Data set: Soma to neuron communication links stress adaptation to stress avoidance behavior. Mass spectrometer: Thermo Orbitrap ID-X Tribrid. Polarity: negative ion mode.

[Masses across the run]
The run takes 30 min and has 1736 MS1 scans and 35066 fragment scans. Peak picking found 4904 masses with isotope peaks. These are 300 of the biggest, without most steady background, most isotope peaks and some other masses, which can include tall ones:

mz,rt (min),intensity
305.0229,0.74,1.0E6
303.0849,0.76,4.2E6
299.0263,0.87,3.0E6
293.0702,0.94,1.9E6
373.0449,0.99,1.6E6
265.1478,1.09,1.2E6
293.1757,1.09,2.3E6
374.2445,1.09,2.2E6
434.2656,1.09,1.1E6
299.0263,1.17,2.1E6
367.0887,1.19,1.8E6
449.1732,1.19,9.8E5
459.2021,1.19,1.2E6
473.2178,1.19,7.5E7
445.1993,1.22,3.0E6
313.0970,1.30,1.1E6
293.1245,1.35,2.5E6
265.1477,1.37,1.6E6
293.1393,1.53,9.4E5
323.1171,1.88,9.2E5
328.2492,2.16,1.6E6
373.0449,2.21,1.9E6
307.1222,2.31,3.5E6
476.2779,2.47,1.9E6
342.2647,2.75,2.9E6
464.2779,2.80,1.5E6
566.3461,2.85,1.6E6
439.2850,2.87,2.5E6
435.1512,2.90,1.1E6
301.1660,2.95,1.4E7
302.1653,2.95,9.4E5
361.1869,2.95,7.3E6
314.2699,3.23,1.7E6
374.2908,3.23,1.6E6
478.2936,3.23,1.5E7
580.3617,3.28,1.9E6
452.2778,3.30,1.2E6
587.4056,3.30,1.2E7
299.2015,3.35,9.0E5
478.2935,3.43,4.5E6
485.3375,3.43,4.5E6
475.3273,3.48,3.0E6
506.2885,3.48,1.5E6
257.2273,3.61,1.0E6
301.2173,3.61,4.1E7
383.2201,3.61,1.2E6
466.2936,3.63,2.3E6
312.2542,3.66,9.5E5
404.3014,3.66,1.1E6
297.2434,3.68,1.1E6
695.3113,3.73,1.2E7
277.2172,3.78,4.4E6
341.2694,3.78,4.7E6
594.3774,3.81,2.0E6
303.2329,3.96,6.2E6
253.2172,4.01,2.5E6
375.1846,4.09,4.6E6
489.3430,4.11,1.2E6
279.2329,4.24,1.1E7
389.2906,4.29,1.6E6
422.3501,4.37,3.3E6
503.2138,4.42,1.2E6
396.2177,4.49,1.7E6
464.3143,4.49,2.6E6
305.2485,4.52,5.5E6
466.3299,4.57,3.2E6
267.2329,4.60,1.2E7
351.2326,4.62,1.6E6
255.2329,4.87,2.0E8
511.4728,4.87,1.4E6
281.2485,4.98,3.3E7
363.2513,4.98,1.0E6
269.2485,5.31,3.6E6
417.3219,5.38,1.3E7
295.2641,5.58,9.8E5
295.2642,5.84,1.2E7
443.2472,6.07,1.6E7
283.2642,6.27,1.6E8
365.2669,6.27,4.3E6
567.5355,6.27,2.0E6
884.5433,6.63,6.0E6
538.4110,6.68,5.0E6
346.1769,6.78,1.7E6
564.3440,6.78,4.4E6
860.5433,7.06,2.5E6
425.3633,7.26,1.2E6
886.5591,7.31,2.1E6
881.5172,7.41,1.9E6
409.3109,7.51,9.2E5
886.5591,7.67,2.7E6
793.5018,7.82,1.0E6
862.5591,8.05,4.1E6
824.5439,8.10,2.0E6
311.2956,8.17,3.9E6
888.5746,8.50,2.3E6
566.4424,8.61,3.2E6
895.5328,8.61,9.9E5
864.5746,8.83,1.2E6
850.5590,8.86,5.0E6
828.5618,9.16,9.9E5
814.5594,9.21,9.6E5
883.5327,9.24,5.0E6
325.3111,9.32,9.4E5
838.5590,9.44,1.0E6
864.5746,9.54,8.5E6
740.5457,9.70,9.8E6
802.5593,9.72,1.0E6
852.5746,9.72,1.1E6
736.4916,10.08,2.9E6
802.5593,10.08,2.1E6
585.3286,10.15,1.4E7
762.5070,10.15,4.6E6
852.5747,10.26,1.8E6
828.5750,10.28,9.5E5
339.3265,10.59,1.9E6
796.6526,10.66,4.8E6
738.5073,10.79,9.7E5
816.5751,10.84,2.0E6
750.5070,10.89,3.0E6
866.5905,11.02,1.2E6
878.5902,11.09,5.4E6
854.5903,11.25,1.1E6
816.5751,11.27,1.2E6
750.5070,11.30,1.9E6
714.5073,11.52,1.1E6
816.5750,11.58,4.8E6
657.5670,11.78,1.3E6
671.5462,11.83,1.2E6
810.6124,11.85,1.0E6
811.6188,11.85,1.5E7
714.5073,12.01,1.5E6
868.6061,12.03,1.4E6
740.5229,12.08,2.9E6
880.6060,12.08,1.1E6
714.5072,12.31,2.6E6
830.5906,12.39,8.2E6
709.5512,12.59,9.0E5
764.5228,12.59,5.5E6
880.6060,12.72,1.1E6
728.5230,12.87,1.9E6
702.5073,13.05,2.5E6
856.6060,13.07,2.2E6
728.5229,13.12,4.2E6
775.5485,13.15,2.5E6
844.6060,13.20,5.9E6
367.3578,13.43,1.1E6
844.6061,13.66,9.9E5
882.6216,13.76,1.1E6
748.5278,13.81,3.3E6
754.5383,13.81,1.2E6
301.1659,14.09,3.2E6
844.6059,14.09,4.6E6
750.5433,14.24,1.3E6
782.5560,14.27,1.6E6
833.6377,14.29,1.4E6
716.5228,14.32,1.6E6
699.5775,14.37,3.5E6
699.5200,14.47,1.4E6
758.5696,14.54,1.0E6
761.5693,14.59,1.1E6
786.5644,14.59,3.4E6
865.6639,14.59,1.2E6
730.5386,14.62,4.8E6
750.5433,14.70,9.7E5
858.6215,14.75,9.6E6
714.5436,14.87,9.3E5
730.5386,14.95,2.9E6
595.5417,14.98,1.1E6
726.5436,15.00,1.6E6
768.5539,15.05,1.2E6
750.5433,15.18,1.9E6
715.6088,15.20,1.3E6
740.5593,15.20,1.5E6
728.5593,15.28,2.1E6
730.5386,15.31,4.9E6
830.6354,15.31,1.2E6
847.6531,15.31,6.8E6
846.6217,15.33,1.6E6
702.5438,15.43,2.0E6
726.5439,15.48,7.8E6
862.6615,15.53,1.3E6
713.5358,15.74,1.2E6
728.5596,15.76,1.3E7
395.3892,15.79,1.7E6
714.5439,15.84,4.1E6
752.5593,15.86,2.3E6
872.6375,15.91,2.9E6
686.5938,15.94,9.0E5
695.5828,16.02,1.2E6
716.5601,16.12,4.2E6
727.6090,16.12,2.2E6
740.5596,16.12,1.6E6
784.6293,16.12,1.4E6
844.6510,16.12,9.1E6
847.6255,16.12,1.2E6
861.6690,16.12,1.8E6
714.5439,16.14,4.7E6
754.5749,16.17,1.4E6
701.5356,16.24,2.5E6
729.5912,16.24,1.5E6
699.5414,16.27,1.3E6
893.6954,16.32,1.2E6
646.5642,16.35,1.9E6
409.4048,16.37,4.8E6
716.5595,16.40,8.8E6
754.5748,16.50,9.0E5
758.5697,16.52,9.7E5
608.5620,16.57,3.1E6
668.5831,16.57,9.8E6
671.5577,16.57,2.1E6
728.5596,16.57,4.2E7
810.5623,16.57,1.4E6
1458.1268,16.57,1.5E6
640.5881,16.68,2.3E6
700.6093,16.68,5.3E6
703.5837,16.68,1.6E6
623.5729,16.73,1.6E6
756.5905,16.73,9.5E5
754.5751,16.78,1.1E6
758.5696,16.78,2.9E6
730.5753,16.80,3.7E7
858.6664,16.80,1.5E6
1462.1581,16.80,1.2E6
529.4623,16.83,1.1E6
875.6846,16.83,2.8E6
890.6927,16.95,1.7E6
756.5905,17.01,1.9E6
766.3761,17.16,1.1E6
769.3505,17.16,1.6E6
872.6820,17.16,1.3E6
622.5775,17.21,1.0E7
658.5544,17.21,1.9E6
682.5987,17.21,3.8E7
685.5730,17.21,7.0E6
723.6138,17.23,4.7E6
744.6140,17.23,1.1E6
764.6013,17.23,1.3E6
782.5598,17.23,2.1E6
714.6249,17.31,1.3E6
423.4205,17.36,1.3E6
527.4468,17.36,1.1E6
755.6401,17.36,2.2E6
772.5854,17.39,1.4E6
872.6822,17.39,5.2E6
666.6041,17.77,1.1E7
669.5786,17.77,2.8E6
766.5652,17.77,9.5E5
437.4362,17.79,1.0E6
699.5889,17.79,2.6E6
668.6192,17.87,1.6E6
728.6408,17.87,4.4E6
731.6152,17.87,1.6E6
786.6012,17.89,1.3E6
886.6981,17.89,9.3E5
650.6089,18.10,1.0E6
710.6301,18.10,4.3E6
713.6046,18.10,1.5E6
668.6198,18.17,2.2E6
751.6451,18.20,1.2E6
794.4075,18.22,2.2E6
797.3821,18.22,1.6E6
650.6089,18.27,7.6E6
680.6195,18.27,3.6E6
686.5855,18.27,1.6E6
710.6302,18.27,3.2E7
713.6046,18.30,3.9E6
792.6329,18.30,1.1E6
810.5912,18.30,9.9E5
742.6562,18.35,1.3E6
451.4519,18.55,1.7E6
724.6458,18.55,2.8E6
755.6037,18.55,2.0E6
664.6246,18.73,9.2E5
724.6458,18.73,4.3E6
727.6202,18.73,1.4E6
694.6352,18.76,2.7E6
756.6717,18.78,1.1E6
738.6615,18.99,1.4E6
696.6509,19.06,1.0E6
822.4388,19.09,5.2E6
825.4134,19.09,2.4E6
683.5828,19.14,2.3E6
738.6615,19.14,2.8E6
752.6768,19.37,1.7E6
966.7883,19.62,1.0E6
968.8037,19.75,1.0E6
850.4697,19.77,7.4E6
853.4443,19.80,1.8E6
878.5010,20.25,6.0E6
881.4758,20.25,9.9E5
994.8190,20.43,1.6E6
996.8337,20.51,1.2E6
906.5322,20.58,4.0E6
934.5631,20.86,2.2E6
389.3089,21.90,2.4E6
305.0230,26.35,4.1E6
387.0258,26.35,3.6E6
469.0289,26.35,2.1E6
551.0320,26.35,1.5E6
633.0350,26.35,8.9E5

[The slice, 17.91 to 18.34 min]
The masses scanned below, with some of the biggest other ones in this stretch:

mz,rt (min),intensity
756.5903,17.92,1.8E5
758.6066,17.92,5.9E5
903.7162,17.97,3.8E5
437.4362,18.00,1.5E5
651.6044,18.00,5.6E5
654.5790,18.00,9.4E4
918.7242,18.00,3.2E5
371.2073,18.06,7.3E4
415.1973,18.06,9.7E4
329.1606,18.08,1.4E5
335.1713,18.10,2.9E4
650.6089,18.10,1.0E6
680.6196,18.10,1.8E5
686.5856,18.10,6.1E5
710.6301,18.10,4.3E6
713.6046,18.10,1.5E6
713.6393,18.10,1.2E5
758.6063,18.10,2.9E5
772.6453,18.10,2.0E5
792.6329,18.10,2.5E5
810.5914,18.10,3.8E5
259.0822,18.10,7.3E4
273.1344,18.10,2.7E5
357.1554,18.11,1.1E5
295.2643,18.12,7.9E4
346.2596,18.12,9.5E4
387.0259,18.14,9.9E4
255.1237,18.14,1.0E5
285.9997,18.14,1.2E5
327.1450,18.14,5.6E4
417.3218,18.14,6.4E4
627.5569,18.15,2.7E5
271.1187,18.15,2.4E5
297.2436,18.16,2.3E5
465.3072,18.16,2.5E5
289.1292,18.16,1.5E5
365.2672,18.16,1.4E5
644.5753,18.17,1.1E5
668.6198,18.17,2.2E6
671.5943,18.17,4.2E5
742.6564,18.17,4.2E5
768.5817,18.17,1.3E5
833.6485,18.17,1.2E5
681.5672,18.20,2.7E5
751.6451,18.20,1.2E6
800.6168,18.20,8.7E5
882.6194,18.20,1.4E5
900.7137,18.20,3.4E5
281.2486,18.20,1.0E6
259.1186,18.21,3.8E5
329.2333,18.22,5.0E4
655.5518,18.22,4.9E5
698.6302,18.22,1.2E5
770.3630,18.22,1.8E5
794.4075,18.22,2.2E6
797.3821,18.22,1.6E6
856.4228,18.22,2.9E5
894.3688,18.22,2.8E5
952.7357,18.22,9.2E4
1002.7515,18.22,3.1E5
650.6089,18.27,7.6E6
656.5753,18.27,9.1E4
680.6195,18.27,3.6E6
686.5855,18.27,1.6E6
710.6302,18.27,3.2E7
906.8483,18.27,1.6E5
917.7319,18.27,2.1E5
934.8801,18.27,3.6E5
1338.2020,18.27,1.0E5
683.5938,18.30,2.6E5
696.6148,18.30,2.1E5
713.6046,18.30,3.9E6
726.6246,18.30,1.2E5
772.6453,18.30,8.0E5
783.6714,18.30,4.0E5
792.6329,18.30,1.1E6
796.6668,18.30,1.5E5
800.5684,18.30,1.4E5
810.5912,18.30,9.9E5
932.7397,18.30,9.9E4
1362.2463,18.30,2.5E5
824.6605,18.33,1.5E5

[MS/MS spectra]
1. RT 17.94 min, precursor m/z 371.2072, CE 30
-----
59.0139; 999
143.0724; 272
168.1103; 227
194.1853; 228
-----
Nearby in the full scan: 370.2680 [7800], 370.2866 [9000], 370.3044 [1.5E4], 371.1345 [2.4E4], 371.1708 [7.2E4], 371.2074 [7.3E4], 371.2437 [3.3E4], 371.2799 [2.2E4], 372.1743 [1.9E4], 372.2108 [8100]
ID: The ion is C19H31O7-. Confidence 0.92.
Fragment ions: 59.0139 C2H3O2-

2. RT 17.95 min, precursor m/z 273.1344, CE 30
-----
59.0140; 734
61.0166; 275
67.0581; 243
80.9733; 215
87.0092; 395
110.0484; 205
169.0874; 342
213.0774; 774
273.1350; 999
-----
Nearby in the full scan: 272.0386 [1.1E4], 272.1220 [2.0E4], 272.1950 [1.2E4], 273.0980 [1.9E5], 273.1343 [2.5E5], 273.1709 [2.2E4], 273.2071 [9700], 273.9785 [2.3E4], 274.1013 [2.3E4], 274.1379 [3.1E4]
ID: The ion is C13H21O6-. Confidence 0.99.
Fragment ions: 273.1350 precursor; 213.0774 C10H13O5- (C3H8O lost); 169.0874 C9H13O3- (C4H8O3 lost); 87.0092 C3H3O3- (C10H18O3 lost); 59.0140 C2H3O2-

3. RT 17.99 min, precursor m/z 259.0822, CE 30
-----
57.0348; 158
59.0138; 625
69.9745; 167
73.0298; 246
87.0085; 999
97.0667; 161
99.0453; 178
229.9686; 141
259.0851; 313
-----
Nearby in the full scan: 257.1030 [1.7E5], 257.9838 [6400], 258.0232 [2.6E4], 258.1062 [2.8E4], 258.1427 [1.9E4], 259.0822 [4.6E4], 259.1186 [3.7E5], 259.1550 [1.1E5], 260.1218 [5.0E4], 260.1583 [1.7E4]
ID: The ion is C11H15O7-. Confidence 0.99.
Fragment ions: 259.0851 precursor; 99.0453 C5H7O2- (C6H8O5 lost); 97.0667 C6H9O- (C5H6O6 lost); 87.0085 C3H3O3- (C8H12O4 lost); 73.0298 C3H5O2- (C8H10O5 lost); 59.0138 C2H3O2-; 57.0348 C3H5O-

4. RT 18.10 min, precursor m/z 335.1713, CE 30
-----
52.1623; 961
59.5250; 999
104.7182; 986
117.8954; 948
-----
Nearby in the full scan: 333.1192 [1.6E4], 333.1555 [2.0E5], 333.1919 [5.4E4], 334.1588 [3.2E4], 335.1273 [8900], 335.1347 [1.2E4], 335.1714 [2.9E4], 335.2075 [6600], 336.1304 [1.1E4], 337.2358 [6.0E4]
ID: Best ion formula, uncertain: C15H27O8-. This ion alone may not settle the call. Some main peaks are unassigned, so the spectrum may be mixed.

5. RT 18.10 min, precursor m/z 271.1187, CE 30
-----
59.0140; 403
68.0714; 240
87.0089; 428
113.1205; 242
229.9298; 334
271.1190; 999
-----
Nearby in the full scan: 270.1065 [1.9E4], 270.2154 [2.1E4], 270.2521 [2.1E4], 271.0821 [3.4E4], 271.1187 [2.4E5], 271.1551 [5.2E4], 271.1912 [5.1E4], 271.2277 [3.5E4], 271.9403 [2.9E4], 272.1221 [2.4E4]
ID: The ion is C13H19O6-. This scan alone may not settle the call. Confidence 0.93.
Fragment ions: 271.1190 precursor; 87.0089 C3H3O3- (C10H16O3 lost); 59.0140 C2H3O2-

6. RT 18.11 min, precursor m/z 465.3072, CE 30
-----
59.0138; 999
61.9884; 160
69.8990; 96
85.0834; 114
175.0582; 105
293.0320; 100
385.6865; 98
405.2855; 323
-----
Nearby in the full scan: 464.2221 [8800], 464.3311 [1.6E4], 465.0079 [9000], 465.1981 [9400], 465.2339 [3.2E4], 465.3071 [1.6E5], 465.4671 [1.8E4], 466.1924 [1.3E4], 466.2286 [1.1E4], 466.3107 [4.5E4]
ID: Tentative formulas, best first: C23H45O9- 0.17; C24H49O4S2- 0.12. Losses from the precursor: C2H4O2 to 405.2855.

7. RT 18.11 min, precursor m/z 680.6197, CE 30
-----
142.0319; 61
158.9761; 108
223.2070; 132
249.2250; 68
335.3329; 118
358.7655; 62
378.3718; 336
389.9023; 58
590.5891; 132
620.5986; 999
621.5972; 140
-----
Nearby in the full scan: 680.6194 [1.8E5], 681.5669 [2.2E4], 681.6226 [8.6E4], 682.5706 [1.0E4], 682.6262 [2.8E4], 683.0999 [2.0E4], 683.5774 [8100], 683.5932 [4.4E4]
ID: Likely the lipid Cer 40:1;O2 (C40H79NO3, [M+CH3COO]-). This scan alone may not settle the call. Confidence 0.82.
Fragment ions: 620.5986 C40H78NO3- (C2H4O2 lost); 590.5891 C39H76NO2- (C3H6O3 lost); 335.3329 C23H43O-; 223.2070 C15H27O-

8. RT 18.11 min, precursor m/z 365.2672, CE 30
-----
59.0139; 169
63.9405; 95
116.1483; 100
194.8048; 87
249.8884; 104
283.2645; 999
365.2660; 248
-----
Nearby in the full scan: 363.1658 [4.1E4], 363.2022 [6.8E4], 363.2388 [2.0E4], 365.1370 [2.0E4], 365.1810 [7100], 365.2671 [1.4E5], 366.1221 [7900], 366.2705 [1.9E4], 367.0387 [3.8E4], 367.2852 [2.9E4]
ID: Best ion formula, uncertain: C20H38NaO4-. This ion alone may not settle the call. Confidence 0.61.
Fragment ions: 365.2660 precursor; 283.2645 C18H35O2- (C2H3NaO2 lost); 59.0139 C2H3O2-

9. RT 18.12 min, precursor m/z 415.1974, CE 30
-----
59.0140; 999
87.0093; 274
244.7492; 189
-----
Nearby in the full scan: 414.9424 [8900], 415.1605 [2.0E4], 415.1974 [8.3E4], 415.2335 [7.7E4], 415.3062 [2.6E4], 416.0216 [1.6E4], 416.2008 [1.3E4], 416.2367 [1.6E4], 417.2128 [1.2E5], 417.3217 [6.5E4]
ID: The ion is C20H31O9-. This scan alone may not settle the call. Confidence 0.94. The spectrum may be mixed.
Fragment ions: 87.0093 C3H3O3-; 59.0140 C2H3O2-

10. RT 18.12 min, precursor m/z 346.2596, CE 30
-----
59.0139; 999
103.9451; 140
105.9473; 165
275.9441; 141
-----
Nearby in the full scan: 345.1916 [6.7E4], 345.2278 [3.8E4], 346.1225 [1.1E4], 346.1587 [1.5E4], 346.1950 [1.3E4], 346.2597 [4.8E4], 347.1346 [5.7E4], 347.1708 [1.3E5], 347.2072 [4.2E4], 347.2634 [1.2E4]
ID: The ion is C18H36NO5-. Confidence 0.93.
Fragment ions: 59.0139 C2H3O2-

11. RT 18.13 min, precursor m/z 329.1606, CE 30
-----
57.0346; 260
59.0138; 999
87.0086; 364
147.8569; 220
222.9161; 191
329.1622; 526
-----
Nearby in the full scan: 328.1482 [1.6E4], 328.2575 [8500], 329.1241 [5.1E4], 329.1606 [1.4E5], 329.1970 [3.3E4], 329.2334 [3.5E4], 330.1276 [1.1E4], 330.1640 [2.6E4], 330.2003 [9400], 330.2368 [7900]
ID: Best ion formula, uncertain: C16H25O7-. Confidence 0.85.
Fragment ions: 329.1622 precursor; 87.0086 C3H3O3-; 59.0138 C2H3O2-; 57.0346 C3H5O-

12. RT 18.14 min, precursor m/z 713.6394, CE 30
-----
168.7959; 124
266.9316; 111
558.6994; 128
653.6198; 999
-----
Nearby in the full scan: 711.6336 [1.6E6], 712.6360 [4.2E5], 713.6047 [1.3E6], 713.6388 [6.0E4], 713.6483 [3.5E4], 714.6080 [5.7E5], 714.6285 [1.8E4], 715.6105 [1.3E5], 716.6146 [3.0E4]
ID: Best ion formula, uncertain: C42H85N2O6-. Confidence 0.59. The spectrum may be mixed.
Fragment ions: 653.6198 C40H81N2O4- (C2H4O2 lost)

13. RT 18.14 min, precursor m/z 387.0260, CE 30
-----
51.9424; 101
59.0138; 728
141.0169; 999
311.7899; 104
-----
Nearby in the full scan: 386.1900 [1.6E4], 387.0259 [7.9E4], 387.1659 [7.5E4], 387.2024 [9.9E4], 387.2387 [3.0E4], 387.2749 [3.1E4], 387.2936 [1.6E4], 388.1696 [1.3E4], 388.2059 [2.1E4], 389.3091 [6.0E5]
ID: Reads as salt cluster ion (C10H15O10Na4-). Confidence 0.87. The spectrum may be mixed.

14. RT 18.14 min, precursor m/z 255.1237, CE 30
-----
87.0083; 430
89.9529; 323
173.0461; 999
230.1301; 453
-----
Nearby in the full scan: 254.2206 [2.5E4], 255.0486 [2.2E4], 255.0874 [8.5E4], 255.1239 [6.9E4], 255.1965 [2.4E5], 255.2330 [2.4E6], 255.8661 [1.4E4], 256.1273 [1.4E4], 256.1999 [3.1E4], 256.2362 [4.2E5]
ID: Best ion formula, uncertain: C13H19O5-. Confidence 0.64. The spectrum may be mixed.
Fragment ions: 173.0461 C7H9O5- (C6H10 lost); 87.0083 C3H3O3- (C10H16O2 lost)

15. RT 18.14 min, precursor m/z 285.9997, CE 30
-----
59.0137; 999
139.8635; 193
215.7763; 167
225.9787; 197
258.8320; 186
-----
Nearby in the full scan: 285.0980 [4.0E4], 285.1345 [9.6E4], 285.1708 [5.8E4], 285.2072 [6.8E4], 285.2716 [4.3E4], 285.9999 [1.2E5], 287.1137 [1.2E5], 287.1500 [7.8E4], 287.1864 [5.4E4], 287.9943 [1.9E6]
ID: Unknown. The spectrum may be mixed.

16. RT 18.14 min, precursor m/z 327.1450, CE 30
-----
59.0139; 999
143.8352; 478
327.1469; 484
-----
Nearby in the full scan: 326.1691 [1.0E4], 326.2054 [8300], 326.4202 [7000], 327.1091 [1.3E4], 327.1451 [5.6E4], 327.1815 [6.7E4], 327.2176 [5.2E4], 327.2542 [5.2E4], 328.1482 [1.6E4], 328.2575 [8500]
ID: Best ion formula, uncertain: C16H23O7-. This scan alone may not settle the call. Confidence 0.89. The spectrum may be mixed.
Fragment ions: 327.1469 precursor; 59.0139 C2H3O2-

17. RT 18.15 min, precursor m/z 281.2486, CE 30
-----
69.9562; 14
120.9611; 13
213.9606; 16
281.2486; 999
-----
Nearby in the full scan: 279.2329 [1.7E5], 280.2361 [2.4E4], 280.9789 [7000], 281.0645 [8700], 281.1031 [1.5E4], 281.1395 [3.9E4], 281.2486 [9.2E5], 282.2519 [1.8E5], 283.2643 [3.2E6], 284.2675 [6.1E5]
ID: Best ion formula, uncertain: C18H33O2-. This scan alone may not settle the call.

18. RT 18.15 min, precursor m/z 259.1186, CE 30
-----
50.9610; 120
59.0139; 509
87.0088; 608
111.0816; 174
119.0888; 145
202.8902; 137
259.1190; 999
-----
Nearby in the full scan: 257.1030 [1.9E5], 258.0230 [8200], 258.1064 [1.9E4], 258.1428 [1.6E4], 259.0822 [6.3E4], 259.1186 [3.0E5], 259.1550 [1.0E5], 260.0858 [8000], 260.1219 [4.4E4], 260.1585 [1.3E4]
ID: The ion is C12H19O6-. This scan alone may not settle the call. Confidence 0.94.
Fragment ions: 259.1190 precursor; 111.0816 C7H11O- (C5H8O5 lost); 87.0088 C3H3O3- (C9H16O3 lost); 59.0139 C2H3O2-

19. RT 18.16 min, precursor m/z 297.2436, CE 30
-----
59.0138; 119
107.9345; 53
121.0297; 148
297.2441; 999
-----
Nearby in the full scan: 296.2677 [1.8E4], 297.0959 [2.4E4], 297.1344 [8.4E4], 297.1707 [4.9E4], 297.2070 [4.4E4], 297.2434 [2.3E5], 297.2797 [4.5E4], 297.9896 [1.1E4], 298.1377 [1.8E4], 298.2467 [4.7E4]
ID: Best ion formula, uncertain: C18H33O3-. The spectrum may be mixed.

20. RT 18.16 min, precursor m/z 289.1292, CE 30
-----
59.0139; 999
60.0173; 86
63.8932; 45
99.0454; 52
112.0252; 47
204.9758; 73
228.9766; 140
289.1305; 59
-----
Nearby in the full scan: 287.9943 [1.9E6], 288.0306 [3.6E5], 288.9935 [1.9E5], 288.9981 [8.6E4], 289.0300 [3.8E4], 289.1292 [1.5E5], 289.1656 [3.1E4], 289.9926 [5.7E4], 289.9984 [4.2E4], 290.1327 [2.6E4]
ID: Best ion formula, uncertain: C13H21O7-. This scan alone may not settle the call. Confidence 0.79. The spectrum may be mixed.
Fragment ions: 289.1305 precursor; 99.0454 C5H7O2- (C8H14O5 lost); 59.0139 C2H3O2-

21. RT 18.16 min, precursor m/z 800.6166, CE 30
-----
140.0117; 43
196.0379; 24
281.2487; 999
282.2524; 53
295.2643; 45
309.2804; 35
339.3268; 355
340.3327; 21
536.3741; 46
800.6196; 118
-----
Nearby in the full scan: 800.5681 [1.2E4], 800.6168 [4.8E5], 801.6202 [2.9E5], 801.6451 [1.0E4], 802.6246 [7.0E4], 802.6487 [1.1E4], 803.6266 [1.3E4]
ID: Level 3: PE 18:1_22:0 | C45H88NO8P | [M-H]-.
Fragment ions: 800.6196 precursor; 339.3268 C22H43O2-; 295.2643 C19H35O2-; 281.2487 C18H33O2-; 140.0117 C2H7NO4P-

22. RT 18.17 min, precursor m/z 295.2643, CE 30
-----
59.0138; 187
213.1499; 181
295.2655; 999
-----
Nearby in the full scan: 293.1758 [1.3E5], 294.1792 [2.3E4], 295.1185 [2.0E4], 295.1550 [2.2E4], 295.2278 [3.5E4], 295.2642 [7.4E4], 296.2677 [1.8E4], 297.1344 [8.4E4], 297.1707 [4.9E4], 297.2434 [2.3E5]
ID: The ion is C19H35O2-. May be an in-source fragment. Confidence 0.98.
Fragment ions: 295.2655 precursor; 59.0138 C2H3O2-

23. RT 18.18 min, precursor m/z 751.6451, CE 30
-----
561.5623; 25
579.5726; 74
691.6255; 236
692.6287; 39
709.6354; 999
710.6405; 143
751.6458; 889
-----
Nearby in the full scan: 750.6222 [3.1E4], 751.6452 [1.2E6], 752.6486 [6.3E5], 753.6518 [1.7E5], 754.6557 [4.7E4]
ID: The ion is C46H87O7-. Confidence 0.96.
Fragment ions: 751.6458 precursor; 709.6354 C44H85O6- (C2H2O lost); 691.6255 C44H83O5- (C2H4O2 lost); 579.5726 C38H75O3- (C8H12O4 lost)

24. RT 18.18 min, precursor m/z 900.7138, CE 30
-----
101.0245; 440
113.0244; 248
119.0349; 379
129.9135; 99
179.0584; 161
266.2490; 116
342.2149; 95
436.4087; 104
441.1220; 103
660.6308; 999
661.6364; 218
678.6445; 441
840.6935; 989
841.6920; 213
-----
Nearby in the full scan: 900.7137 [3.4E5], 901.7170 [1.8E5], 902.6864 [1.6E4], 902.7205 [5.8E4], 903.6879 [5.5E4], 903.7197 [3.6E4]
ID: Ion C51H98NO11-, likely [M+CH3COO]- of C49H95NO9; structure open. Confidence 0.98. Class: Sphingolipids.
Fragment ions: 840.6935 C49H94NO9- (C2H4O2 lost); 660.6308 C43H82NO3-; 436.4087 C32H52-•; 266.2490 C17H32NO-; 179.0584 C9H9NO3-•; 119.0349 C4H7O4-; 113.0244 C5H5O3-; 101.0245 C4H5O3-

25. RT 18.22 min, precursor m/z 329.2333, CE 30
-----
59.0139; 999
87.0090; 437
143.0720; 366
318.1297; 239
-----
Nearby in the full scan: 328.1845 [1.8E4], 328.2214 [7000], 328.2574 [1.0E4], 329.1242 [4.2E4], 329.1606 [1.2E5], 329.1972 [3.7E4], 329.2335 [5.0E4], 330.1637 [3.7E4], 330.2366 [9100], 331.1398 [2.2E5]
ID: Best ion formula, uncertain: C18H33O5-. Confidence 0.57. The spectrum may be mixed.
Fragment ions: 143.0720 C7H11O3- (C11H22O2 lost); 87.0090 C3H3O3-; 59.0139 C2H3O2-

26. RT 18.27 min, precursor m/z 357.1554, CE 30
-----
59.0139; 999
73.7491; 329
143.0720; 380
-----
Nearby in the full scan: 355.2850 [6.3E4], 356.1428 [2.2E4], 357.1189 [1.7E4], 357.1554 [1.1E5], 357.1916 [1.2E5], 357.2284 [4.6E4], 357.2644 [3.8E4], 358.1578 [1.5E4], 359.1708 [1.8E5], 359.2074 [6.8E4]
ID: The ion is C17H25O8-. This scan alone may not settle the call. Confidence 0.94. The spectrum may be mixed.
Fragment ions: 143.0720 C7H11O3-; 59.0139 C2H3O2-

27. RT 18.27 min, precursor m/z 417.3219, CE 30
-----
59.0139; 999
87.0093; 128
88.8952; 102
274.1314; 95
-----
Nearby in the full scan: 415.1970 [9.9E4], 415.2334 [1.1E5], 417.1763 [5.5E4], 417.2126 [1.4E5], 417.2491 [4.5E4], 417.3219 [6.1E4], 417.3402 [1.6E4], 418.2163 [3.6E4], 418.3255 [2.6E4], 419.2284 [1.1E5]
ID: The ion is C23H45O6-. Confidence 0.91.
Fragment ions: 87.0093 C3H3O3-; 59.0139 C2H3O2-

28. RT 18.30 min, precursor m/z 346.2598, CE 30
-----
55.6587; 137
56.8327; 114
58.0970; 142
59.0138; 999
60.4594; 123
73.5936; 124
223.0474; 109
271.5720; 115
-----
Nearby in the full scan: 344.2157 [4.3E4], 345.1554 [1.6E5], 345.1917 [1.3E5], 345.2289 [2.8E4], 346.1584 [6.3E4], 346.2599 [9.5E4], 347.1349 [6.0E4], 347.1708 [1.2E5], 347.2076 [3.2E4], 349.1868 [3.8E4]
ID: The ion is C18H36NO5-. This scan alone may not settle the call. Confidence 0.95.
Fragment ions: 59.0138 C2H3O2-

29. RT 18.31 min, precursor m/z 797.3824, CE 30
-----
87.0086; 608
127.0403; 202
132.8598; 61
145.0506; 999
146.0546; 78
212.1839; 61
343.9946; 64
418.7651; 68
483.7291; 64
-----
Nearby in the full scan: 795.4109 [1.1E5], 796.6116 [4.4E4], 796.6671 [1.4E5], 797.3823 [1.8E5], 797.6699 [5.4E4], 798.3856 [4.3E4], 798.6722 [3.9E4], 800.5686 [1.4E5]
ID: Unknown. The spectrum may be mixed.

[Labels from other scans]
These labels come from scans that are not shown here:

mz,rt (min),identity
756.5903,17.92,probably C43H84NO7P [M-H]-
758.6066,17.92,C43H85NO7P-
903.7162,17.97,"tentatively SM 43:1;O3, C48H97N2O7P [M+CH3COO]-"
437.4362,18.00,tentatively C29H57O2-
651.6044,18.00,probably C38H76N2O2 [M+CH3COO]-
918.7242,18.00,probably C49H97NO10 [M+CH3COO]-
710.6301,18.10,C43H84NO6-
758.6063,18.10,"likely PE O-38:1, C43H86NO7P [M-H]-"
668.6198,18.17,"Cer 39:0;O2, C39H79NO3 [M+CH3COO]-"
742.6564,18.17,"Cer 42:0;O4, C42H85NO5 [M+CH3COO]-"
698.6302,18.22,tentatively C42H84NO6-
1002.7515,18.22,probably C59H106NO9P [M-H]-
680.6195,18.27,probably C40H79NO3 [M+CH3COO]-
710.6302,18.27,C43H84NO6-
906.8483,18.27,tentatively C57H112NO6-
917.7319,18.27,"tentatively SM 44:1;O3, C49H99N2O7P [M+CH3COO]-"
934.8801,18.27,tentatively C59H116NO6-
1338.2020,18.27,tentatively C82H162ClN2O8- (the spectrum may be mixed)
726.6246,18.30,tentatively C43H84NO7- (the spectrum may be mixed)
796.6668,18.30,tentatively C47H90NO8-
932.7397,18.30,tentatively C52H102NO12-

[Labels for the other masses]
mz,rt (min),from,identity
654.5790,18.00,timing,probably [M+NO3]- of the molecule that gives 651.6044 (C38H76N2O2)
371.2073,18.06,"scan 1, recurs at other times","C19H31O7- (perhaps background, or a peak's tail)"
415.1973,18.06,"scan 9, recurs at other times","probably C20H31O9- (the spectrum may be mixed) (perhaps background, or a peak's tail)"
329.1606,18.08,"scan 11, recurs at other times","tentatively C16H25O7- (perhaps background, or a peak's tail)"
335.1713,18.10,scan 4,tentatively C15H27O8- (the spectrum may be mixed)
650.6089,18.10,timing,probably [M-H]- of the molecule that gives 710.6301 (C41H81NO4)
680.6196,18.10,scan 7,"likely Cer 40:1;O2, C40H79NO3 [M+CH3COO]-"
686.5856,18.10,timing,probably [M+Cl]- of the molecule that gives 710.6301 (C41H81NO4)
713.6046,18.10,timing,probably [M+NO3]- of the molecule that gives 710.6301 (C41H81NO4)
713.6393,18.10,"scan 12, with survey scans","probably an isotope peak of 710.6301, and not the ion that its scan alone suggests"
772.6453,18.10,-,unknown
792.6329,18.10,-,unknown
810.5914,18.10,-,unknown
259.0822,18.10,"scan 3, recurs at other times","C11H15O7- (perhaps background, or a peak's tail)"
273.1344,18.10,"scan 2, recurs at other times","C13H21O6- (perhaps background, or a peak's tail)"
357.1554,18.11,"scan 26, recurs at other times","probably C17H25O8- (the spectrum may be mixed) (perhaps background, or a peak's tail)"
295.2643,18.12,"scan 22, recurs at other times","probably C19H35O2- (perhaps background, or a peak's tail)"
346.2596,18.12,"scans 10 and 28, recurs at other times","C18H36NO5- (perhaps background, or a peak's tail)"
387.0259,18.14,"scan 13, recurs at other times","probably a salt cluster ion (perhaps background, or a peak's tail)"
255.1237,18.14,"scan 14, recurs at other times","tentatively C13H19O5- (the spectrum may be mixed) (perhaps background, or a peak's tail)"
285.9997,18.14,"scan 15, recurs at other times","unknown (perhaps background, or a peak's tail)"
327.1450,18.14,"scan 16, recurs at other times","tentatively C16H23O7- (the spectrum may be mixed) (perhaps background, or a peak's tail)"
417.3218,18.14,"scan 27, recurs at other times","C23H45O6- (perhaps background, or a peak's tail)"
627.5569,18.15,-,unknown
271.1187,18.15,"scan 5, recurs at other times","probably C13H19O6- (perhaps background, or a peak's tail)"
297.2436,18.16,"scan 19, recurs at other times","tentatively C18H33O3- (the spectrum may be mixed) (perhaps background, or a peak's tail)"
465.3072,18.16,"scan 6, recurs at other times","unknown (perhaps background, or a peak's tail)"
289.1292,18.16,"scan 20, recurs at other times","tentatively C13H21O7- (the spectrum may be mixed) (perhaps background, or a peak's tail)"
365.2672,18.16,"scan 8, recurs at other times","tentatively C20H38NaO4- (perhaps background, or a peak's tail)"
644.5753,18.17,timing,probably [M+Cl]- of the molecule that gives 668.6198 (Cer 39:0;O2)
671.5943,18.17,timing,probably [M+NO3]- of the molecule that gives 668.6198 (Cer 39:0;O2)
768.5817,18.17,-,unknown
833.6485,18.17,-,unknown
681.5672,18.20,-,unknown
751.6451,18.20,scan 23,C46H87O7-
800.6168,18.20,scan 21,"PE 18:1_22:0, C45H88NO8P [M-H]-"
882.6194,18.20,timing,probably [M-H+CH3COONa]- of the molecule that gives 800.6168 (PE 18:1_22:0)
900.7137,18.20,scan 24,probably C49H95NO9 [M+CH3COO]-
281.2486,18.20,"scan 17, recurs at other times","tentatively C18H33O2- (perhaps background, or a peak's tail)"
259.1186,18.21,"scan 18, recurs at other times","probably C12H19O6- (perhaps background, or a peak's tail)"
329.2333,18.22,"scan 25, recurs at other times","tentatively C18H33O5- (the spectrum may be mixed) (perhaps background, or a peak's tail)"
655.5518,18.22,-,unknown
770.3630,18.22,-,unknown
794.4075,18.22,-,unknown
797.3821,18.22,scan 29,unknown
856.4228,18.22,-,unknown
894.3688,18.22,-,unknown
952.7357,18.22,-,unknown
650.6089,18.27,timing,probably [M-H]- of the molecule that gives 710.6302 (C41H81NO4)
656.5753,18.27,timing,probably [M+Cl]- of the molecule that gives 680.6195 (C40H79NO3)
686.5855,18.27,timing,probably [M+Cl]- of the molecule that gives 710.6302 (C41H81NO4)
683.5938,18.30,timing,probably [M+NO3]- of the molecule that gives 680.6195 (C40H79NO3)
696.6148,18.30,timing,probably [M+HCOO]- of the molecule that gives 710.6302 (C41H81NO4)
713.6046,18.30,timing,probably [M+NO3]- of the molecule that gives 710.6302 (C41H81NO4)
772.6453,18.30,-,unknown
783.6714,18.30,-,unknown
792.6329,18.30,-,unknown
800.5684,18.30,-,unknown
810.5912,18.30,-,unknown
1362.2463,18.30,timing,probably [2M-H]- of the molecule that gives 726.6246 (tentatively C42H83NO5)
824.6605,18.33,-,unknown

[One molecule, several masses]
- At 18.00 min, 2 masses probably come from one molecule, C38H76N2O2: 651.6044 [M+CH3COO]- and 654.5790 [M+NO3]-.
- At 18.10 min, 4 masses probably come from one molecule, C41H81NO4: 710.6301 [M+CH3COO]-, 650.6089 [M-H]-, 686.5856 [M+Cl]- and 713.6046 [M+NO3]-.
- At 18.17 min, 3 masses probably come from one molecule, Cer 39:0;O2 (C39H79NO3): 668.6198 [M+CH3COO]-, 644.5753 [M+Cl]- and 671.5943 [M+NO3]-.
- At 18.20 min, 2 masses probably come from one molecule, PE 18:1_22:0 (C45H88NO8P): 800.6168 [M-H]- and 882.6194 [M-H+CH3COONa]-.
- At 18.27 min, 3 masses probably come from one molecule, C40H79NO3: 680.6195 [M+CH3COO]-, 656.5753 [M+Cl]- and 683.5938 [M+NO3]-.
- At 18.27 min, 5 masses probably come from one molecule, C41H81NO4: 710.6302 [M+CH3COO]-, 650.6089 [M-H]-, 696.6148 [M+HCOO]-, 686.5855 [M+Cl]- and 713.6046 [M+NO3]-.
- At 18.30 min, 2 masses probably come from one molecule, C42H83NO5: 726.6246 [M+HCOO]- and 1362.2463 [2M-H]-.